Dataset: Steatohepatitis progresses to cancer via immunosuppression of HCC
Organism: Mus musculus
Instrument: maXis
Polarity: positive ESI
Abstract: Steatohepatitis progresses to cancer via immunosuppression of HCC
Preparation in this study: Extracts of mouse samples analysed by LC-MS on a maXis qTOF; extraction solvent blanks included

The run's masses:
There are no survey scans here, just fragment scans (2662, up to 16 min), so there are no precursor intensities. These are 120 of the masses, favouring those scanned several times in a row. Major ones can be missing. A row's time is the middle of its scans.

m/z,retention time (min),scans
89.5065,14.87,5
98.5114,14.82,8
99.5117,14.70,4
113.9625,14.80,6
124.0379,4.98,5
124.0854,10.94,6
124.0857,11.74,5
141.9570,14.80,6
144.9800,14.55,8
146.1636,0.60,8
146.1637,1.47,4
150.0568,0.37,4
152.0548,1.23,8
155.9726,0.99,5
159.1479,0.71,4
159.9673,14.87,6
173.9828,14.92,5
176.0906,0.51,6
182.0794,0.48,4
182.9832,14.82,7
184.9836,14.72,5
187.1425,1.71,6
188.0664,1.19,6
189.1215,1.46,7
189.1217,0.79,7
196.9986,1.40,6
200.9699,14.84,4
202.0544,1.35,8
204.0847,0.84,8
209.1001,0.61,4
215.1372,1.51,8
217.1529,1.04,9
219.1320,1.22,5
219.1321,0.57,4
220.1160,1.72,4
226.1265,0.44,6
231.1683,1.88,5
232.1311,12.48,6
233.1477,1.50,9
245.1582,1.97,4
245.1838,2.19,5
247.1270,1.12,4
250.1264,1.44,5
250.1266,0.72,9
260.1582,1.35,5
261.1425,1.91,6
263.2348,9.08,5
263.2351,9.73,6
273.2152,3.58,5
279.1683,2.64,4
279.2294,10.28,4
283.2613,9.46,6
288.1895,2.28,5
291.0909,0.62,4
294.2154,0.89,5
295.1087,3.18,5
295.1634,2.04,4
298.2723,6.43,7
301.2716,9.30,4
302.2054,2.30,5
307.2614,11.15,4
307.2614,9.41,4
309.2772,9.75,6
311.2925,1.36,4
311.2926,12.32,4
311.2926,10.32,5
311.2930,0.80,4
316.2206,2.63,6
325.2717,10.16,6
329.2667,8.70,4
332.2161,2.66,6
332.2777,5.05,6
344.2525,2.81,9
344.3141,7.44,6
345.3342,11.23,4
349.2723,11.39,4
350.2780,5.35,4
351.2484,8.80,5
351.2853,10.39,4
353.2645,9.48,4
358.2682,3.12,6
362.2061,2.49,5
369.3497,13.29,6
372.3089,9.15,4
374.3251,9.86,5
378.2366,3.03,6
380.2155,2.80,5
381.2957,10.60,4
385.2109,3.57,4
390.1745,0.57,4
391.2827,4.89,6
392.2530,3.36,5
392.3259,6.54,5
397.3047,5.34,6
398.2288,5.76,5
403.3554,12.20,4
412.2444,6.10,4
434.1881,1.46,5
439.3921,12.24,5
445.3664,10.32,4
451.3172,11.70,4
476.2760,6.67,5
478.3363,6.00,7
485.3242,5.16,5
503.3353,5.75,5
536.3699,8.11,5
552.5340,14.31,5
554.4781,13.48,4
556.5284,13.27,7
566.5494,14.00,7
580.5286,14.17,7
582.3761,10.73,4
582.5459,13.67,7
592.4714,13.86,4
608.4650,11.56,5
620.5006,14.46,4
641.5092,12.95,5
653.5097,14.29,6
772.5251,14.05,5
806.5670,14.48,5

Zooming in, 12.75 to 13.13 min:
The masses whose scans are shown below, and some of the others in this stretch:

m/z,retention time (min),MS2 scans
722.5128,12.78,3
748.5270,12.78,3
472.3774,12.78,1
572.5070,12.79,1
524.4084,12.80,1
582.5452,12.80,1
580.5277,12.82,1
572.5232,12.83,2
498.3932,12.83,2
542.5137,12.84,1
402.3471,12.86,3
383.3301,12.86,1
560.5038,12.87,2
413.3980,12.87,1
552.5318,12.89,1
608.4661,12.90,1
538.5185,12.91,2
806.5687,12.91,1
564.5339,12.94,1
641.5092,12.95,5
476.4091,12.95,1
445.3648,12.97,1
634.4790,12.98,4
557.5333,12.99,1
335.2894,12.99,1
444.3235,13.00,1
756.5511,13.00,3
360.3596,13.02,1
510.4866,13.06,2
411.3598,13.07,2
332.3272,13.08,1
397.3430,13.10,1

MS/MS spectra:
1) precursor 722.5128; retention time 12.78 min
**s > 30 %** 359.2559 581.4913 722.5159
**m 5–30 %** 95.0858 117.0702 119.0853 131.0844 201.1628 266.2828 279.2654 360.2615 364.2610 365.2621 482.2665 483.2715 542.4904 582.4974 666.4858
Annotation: Tentative: PE O-36:6 (C41H72NO7P, [M+H]+). (ether phosphatidylethanolamine).
Assigned peaks:
95.0858 = C7H11+
117.0702 = C9H9+
119.0853 = C9H11+
131.0844 = C10H11+
201.1628 = C15H21+
266.2828 = C18H36N+
279.2654 = C19H35O+
359.2559 = C23H35O3+
581.4913 = C39H65O3+

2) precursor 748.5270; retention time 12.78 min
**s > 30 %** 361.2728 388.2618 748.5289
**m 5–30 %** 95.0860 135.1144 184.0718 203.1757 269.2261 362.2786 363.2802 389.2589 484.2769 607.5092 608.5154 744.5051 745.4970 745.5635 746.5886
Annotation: Ion formula C43H75NO7P+; adduct and structure open. Estimated probability 1.00. Likely class: Glycerophospholipids.
Assigned peaks:
95.0860 = C7H11+
135.1144 = C10H15+
184.0718 = C5H15NO4P+
203.1757 = C15H23+
269.2261 = C20H29+
361.2728 = C23H37O3+
484.2769 = C25H43NO6P+
607.5092 = C41H67O3+
748.5289 = precursor

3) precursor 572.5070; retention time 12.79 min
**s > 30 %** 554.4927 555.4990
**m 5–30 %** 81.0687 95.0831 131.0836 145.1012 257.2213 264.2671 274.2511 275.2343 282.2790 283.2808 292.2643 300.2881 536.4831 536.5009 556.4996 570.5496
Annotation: Ranked ion formulas (unconfirmed): C37H66NO3+ 0.65; C34H70NO3S+ 0.09. If right, neutral C37H65NO3, [M+H]+. Assuming C37H66NO3+: fragments: 554.4927 C37H64NO2+, 536.4831 C37H62NO+, 300.2881 C18H38NO2+, 292.2643 C19H34NO+, 282.2790 C18H36NO+, 275.2343 C19H31O+, 274.2511 C19H32N+, 264.2671 C18H34N+, 145.1012 C11H13+, 131.0836 C10H11+, 95.0831 C7H11+, 81.0687 C6H9+. Precursor loses H2O to 554.4927.

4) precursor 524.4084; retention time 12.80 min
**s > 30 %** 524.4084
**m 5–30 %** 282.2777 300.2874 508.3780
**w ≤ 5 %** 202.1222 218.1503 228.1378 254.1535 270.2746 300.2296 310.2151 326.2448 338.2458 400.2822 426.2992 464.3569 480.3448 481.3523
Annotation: Best ion formula, uncertain: C27H59NO6P+. This scan alone may not settle the call. Estimated probability 0.72.
Assigned peaks:
202.1222 = C13H16NO+
218.1503 = C14H20NO+
270.2746 = C17H36NO+
282.2777 = C18H36NO+
300.2874 = C18H38NO2+
326.2448 = C15H37NO4P+
338.2458 = C16H37NO4P+
400.2822 = C18H43NO6P+
480.3448 = C24H51NO6P+
524.4084 = precursor

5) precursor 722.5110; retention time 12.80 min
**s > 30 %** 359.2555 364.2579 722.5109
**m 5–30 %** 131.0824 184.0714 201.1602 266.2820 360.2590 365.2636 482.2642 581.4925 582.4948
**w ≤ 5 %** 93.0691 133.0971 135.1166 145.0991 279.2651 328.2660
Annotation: Ion formula C41H73NO7P+; adduct and structure open. Estimated probability 1.00. Likely class: Glycerophospholipids.
Assigned peaks:
93.0691 = C7H9+
135.1166 = C10H15+
145.0991 = C11H13+
184.0714 = C5H15NO4P+
201.1602 = C15H21+
266.2820 = C18H36N+
279.2651 = C19H35O+
359.2555 = C23H35O3+
482.2642 = C25H41NO6P+
581.4925 = C39H65O3+
582.4948 = C35H69NO3P+
722.5109 = precursor

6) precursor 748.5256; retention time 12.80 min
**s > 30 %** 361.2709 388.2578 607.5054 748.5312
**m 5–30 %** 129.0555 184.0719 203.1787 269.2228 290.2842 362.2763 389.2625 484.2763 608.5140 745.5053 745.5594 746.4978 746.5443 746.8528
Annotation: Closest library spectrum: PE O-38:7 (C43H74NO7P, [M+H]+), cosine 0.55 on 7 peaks; too weak to name it. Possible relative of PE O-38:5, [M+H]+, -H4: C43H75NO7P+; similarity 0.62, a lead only. Ranked ion formulas (unconfirmed): C43H75NO7P+ 0.28. Precursor loses C2H8NO4P to 607.5054.

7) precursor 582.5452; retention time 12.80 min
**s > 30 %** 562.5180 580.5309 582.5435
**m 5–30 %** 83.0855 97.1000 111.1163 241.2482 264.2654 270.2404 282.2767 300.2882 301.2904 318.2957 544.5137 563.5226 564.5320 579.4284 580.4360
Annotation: Likely formula C36H71NO4 ([M+H]+, ion C36H72NO4+).

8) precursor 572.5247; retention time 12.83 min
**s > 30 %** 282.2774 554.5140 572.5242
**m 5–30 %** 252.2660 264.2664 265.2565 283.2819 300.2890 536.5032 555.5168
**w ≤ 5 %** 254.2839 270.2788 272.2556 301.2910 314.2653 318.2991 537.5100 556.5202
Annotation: Likely formula C34H69NO5 ([M+H]+, ion C34H70NO5+). Estimated probability 0.97. Likely class: Sphingolipids.
Assigned peaks:
252.2660 = C17H34N+
254.2839 = C17H36N+
264.2664 = C18H34N+
270.2788 = C17H36NO+
272.2556 = C16H34NO2+
282.2774 = C18H36NO+
300.2890 = C18H38NO2+
314.2653 = C18H36NO3+
318.2991 = C18H40NO3+
536.5032 = C34H66NO3+
554.5140 = C34H68NO4+
572.5242 = precursor

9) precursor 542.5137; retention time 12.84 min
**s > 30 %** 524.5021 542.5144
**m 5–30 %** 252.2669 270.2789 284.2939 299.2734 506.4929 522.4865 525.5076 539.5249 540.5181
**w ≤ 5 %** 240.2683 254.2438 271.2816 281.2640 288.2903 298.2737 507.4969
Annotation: Likely formula C33H67NO4 ([M+H]+, ion C33H68NO4+). Estimated probability 0.94. Likely class: Sphingolipids.
Assigned peaks:
240.2683 = C16H34N+
252.2669 = C17H34N+
254.2438 = C16H32NO+
270.2789 = C17H36NO+
284.2939 = C18H38NO+
288.2903 = C17H38NO2+
298.2737 = C18H36NO2+
506.4929 = C33H64NO2+
524.5021 = C33H66NO3+
542.5144 = precursor

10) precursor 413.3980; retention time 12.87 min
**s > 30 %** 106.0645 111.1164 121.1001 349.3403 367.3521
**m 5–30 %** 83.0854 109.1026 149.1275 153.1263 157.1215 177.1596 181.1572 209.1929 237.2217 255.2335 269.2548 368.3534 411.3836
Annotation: Precursor loses C2H6O to 367.3521. By mass alone: 111.1164 C8H15+, 106.0645 C7H8N+, 83.0854 C6H11+.

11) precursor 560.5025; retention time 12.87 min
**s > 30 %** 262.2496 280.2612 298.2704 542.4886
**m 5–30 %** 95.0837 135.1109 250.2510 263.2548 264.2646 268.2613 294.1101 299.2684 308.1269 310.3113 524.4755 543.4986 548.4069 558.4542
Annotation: Best ion formula, uncertain: C34H67NNaO3+. Another ion of the same compound would help confirm this. Estimated probability 0.75.
Assigned peaks:
268.2613 = C17H34NO+
298.2704 = C18H36NO2+
310.3113 = C20H40NO+
542.4886 = C34H65NNaO2+

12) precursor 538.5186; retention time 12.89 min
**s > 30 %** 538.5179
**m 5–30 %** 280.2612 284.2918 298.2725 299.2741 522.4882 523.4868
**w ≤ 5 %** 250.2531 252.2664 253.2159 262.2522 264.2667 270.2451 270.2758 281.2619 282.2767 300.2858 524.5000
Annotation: Best ion formula, uncertain: C34H68NO3+. Estimated probability 0.71.
Assigned peaks:
250.2531 = C17H32N+
252.2664 = C17H34N+
253.2159 = C16H29O2+
262.2522 = C18H32N+
264.2667 = C18H34N+
270.2758 = C17H36NO+
280.2612 = C18H34NO+
282.2767 = C18H36NO+
284.2918 = C18H38NO+
298.2725 = C18H36NO2+
300.2858 = C18H38NO2+
522.4882 = C33H64NO3+
524.5000 = C33H66NO3+
538.5179 = precursor

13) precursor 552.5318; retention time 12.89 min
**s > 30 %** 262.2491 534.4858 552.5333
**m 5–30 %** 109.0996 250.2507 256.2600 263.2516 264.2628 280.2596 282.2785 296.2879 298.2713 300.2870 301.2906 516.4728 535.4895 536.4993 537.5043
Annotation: Best ion formula, uncertain: C35H70NO3+. This spectrum alone may not be enough to confirm it. Estimated probability 0.73.
Assigned peaks:
109.0996 = C8H13+
250.2507 = C17H32N+
256.2600 = C16H34NO+
262.2491 = C18H32N+
280.2596 = C18H34NO+
282.2785 = C18H36NO+
298.2713 = C18H36NO2+
300.2870 = C18H38NO2+
536.4993 = C34H66NO3+
552.5333 = precursor

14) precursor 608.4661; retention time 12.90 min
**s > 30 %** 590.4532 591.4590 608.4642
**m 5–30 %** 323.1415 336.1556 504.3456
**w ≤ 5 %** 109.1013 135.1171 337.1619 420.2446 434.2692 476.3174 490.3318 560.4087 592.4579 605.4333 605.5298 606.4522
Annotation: Best ion formula, uncertain: C32H67NO7P+. This scan alone may not settle the call. Estimated probability 0.72.
Assigned peaks:
109.1013 = C8H13+
135.1171 = C10H15+
560.4087 = C30H59NO6P+
590.4532 = C32H65NO6P+
608.4642 = precursor

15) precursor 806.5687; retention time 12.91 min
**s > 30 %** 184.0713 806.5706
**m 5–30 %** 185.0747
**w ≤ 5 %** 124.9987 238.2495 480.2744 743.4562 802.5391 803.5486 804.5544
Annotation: Fragments are those of a phosphatidylcholine. Mass fits PC 38:6, C46H80NO8P, as [M+H]+.
Assigned peaks:
184.0713 = C5H15NO4P+
806.5706 = precursor

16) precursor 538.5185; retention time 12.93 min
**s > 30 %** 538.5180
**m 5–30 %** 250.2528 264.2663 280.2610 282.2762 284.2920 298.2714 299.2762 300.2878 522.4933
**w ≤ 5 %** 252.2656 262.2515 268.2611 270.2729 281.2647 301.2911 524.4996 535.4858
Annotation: Level 3: Cer 34:1;O2 | C34H67NO3 | [M+H]+.
Assigned peaks:
250.2528 = C17H32N+
252.2656 = C17H34N+
262.2515 = C18H32N+
264.2663 = C18H34N+
268.2611 = C17H34NO+
280.2610 = C18H34NO+
282.2762 = C18H36NO+
284.2920 = C18H38NO+
298.2714 = C18H36NO2+
300.2878 = C18H38NO2+
524.4996 = C33H66NO3+
538.5180 = precursor

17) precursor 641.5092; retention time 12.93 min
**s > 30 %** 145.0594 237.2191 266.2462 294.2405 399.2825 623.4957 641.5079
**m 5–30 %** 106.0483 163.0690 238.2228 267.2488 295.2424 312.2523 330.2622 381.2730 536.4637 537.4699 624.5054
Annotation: Ion formula C36H69N2O7+; adduct and structure open. Estimated probability 1.00. Likely class: Carboxylic acids and derivatives.
Assigned peaks:
106.0483 = C3H8NO3+
145.0594 = C5H9N2O3+
163.0690 = C5H11N2O4+
237.2191 = C16H29O+
266.2462 = C17H32NO+
294.2405 = C18H32NO2+
312.2523 = C18H34NO3+
330.2622 = C18H36NO4+
381.2730 = C21H37N2O4+
399.2825 = C21H39N2O5+
536.4637 = C33H62NO4+
623.4957 = C36H67N2O6+
641.5079 = precursor

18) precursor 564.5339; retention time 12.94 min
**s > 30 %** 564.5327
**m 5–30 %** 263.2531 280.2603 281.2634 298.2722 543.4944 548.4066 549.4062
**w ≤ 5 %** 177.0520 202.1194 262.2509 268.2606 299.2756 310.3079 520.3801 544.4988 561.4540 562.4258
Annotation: Best ion formula, uncertain: C36H70NO3+.

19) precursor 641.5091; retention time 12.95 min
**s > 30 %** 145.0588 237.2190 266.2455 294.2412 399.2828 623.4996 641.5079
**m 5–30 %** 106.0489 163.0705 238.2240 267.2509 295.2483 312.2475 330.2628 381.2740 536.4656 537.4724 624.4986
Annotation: Ion formula C36H69N2O7+; adduct and structure open. Estimated probability 1.00. Likely class: Carboxylic acids and derivatives.
Assigned peaks:
106.0489 = C3H8NO3+
145.0588 = C5H9N2O3+
163.0705 = C5H11N2O4+
237.2190 = C16H29O+
266.2455 = C17H32NO+
294.2412 = C18H32NO2+
312.2475 = C18H34NO3+
330.2628 = C18H36NO4+
381.2740 = C21H37N2O4+
399.2828 = C21H39N2O5+
536.4656 = C33H62NO4+
623.4996 = C36H67N2O6+
641.5079 = precursor

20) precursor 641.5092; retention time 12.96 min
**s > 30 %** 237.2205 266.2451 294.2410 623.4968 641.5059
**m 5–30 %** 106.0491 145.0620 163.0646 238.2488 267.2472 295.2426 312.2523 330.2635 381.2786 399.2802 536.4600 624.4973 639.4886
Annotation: Ion formula C36H69N2O7+; adduct and structure open. Estimated probability 1.00. Likely class: Carboxylic acids and derivatives.
Assigned peaks:
106.0491 = C3H8NO3+
145.0620 = C10H9O+
237.2205 = C16H29O+
238.2488 = C16H32N+
266.2451 = C17H32NO+
294.2410 = C18H32NO2+
312.2523 = C18H34NO3+
381.2786 = C19H41O7+
399.2802 = C21H39N2O5+
536.4600 = C33H62NO4+
623.4968 = C36H67N2O6+
641.5059 = precursor

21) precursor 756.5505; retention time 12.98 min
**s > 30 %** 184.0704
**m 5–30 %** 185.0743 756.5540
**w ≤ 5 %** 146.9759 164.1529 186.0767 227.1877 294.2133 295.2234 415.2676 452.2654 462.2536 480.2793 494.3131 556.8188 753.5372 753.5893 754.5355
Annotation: Level 3: PC 34:3 | C42H78NO8P | [M+H]+.
Assigned peaks:
184.0704 = C5H15NO4P+
756.5540 = precursor

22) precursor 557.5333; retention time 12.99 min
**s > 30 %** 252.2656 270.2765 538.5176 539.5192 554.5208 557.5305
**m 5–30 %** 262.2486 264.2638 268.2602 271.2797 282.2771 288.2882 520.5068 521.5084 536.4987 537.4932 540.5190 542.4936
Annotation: Best ion formula, uncertain: C34H70NO4+. The selected precursor is its M+1 isotope peak. Estimated probability 0.61.

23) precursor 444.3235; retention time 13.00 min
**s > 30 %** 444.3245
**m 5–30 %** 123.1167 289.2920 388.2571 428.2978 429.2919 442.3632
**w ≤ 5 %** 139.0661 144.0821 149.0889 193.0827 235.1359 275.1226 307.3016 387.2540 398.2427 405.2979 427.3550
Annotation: Precursor loses C4H8 to 388.2571. By mass alone: 123.1167 C9H15+.

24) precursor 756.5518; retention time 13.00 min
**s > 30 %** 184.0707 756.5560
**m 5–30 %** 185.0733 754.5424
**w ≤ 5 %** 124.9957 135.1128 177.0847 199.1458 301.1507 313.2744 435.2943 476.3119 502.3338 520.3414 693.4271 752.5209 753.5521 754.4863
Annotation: Fragments are those of a phosphatidylcholine. Mass fits PC 34:3, C42H78NO8P, as [M+H]+.
Assigned peaks:
184.0707 = C5H15NO4P+
756.5560 = precursor

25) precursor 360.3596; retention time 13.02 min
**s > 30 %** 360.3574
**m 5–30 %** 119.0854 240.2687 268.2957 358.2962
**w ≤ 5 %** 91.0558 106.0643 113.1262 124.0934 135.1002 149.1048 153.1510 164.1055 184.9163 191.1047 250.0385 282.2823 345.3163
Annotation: Best ion formula, uncertain: C25H46N+. Estimated probability 0.68.
Assigned peaks:
106.0643 = C7H8N+
119.0854 = C9H11+
240.2687 = C16H34N+
268.2957 = C18H38N+
360.3574 = precursor

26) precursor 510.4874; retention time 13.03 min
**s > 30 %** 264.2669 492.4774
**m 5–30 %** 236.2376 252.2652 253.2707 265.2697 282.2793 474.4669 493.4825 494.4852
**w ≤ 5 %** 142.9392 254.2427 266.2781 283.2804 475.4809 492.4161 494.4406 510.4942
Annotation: ceramide; Cer 18:1;O2/14:0; C32H63NO3; [M+H]+. Double-bond positions are not determined.
Assigned peaks:
236.2376 = C16H30N+
252.2652 = C17H34N+
264.2669 = C18H34N+
282.2793 = C18H36NO+
474.4669 = C32H60NO+
492.4774 = C32H62NO2+

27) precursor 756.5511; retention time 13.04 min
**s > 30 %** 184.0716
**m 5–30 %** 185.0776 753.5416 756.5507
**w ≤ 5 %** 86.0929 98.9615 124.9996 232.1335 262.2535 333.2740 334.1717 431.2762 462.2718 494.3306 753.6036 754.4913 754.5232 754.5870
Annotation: Level 3: PC 34:3 | C42H78NO8P | [M+H]+.
Assigned peaks:
184.0716 = C5H15NO4P+
262.2535 = C18H32N+
756.5507 = precursor

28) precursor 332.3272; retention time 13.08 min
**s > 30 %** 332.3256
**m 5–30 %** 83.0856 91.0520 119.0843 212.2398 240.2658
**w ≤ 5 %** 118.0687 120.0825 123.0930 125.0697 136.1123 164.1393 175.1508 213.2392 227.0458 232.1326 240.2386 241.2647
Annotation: Ranked ion formulas (unconfirmed): C23H42N+ 0.18. Precursor loses C3H9NO2 to 241.2647. By mass alone: 83.0856 C6H11+.

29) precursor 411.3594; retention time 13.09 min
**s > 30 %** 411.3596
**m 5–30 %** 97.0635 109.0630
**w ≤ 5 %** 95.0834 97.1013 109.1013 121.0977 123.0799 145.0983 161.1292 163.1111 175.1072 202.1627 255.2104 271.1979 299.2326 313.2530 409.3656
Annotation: Likely formula C29H46O ([M+H]+, ion C29H47O+). Estimated probability 0.93. Likely class: Steroids and steroid derivatives.
Assigned peaks:
95.0834 = C7H11+
97.0635 = C6H9O+
97.1013 = C7H13+
109.0630 = C7H9O+
109.1013 = C8H13+
123.0799 = C8H11O+
145.0983 = C11H13+
163.1111 = C11H15O+
255.2104 = C19H27+
299.2326 = C21H31O+
313.2530 = C22H33O+
411.3596 = precursor
Candidates for C29H46O [M+H]+, with the chance of each:
0.21 Stigmasta-4,22-dien-3-one, CCC(C=CC(C)C1CCC2C3CCC4=CC(=O)CCC4(C)C3CCC12C)C(C)C
0.03 C=C(CCC(C)C1CCC2C3CCC4=CC(=O)CCC4(C)C3CCC12C)C(C)CC
0.76 not listed

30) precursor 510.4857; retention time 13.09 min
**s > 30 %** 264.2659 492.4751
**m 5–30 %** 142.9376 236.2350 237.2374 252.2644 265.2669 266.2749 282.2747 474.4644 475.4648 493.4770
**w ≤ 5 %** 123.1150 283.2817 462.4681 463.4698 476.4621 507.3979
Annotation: [M+H]+ of Cer 18:1;O2/14:0, C32H63NO3 (rule-based lipid annotation). Double-bond positions are not determined.
Assigned peaks:
236.2350 = C16H30N+
252.2644 = C17H34N+
264.2659 = C18H34N+
282.2747 = C18H36NO+
474.4644 = C32H60NO+
492.4751 = C32H62NO2+

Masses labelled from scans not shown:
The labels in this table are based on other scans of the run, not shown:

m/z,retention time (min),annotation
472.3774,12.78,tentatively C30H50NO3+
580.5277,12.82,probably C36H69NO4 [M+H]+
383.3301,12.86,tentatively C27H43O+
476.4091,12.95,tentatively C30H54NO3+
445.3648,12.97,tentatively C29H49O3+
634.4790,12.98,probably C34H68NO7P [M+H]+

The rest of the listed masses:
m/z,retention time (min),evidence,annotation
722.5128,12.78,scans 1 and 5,"tentatively PE O-36:6 or an isomer, C41H72NO7P [M+H]+"
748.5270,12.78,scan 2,C43H75NO7P+
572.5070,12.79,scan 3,no label
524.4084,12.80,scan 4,tentatively C27H59NO6P+
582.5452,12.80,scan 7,probably C36H71NO4 [M+H]+
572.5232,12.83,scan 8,probably C34H69NO5 [M+H]+
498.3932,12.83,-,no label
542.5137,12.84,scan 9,probably C33H67NO4 [M+H]+
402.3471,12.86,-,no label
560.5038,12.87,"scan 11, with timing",probably [M+Na]+ of the molecule that gives 538.5185 (Cer 34:1;O2)
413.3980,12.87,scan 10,no label
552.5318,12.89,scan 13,tentatively C35H70NO3+
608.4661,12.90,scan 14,tentatively C32H67NO7P+
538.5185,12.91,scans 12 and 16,"Cer 34:1;O2, C34H67NO3 [M+H]+"
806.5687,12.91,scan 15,"PC 38:6, C46H80NO8P [M+H]+"
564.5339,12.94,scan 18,tentatively C36H70NO3+
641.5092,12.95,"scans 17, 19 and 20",C36H69N2O7+
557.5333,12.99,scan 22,perhaps an isotope peak of C34H70NO4+
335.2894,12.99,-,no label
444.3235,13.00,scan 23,no label
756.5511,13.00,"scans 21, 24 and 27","PC 34:3, C42H78NO8P [M+H]+"
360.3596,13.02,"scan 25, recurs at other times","tentatively C25H46N+ (perhaps background, or a peak's tail)"
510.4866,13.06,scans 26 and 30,"Cer 18:1;O2/14:0, C32H63NO3 [M+H]+"
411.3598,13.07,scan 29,probably C29H46O [M+H]+
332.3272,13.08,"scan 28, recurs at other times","no label (perhaps background, or a peak's tail)"
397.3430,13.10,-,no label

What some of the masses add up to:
- At 12.91 min, 2 masses probably come from one molecule, Cer 34:1;O2 (C34H67NO3): 538.5185 [M+H]+ and 560.5038 [M+Na]+.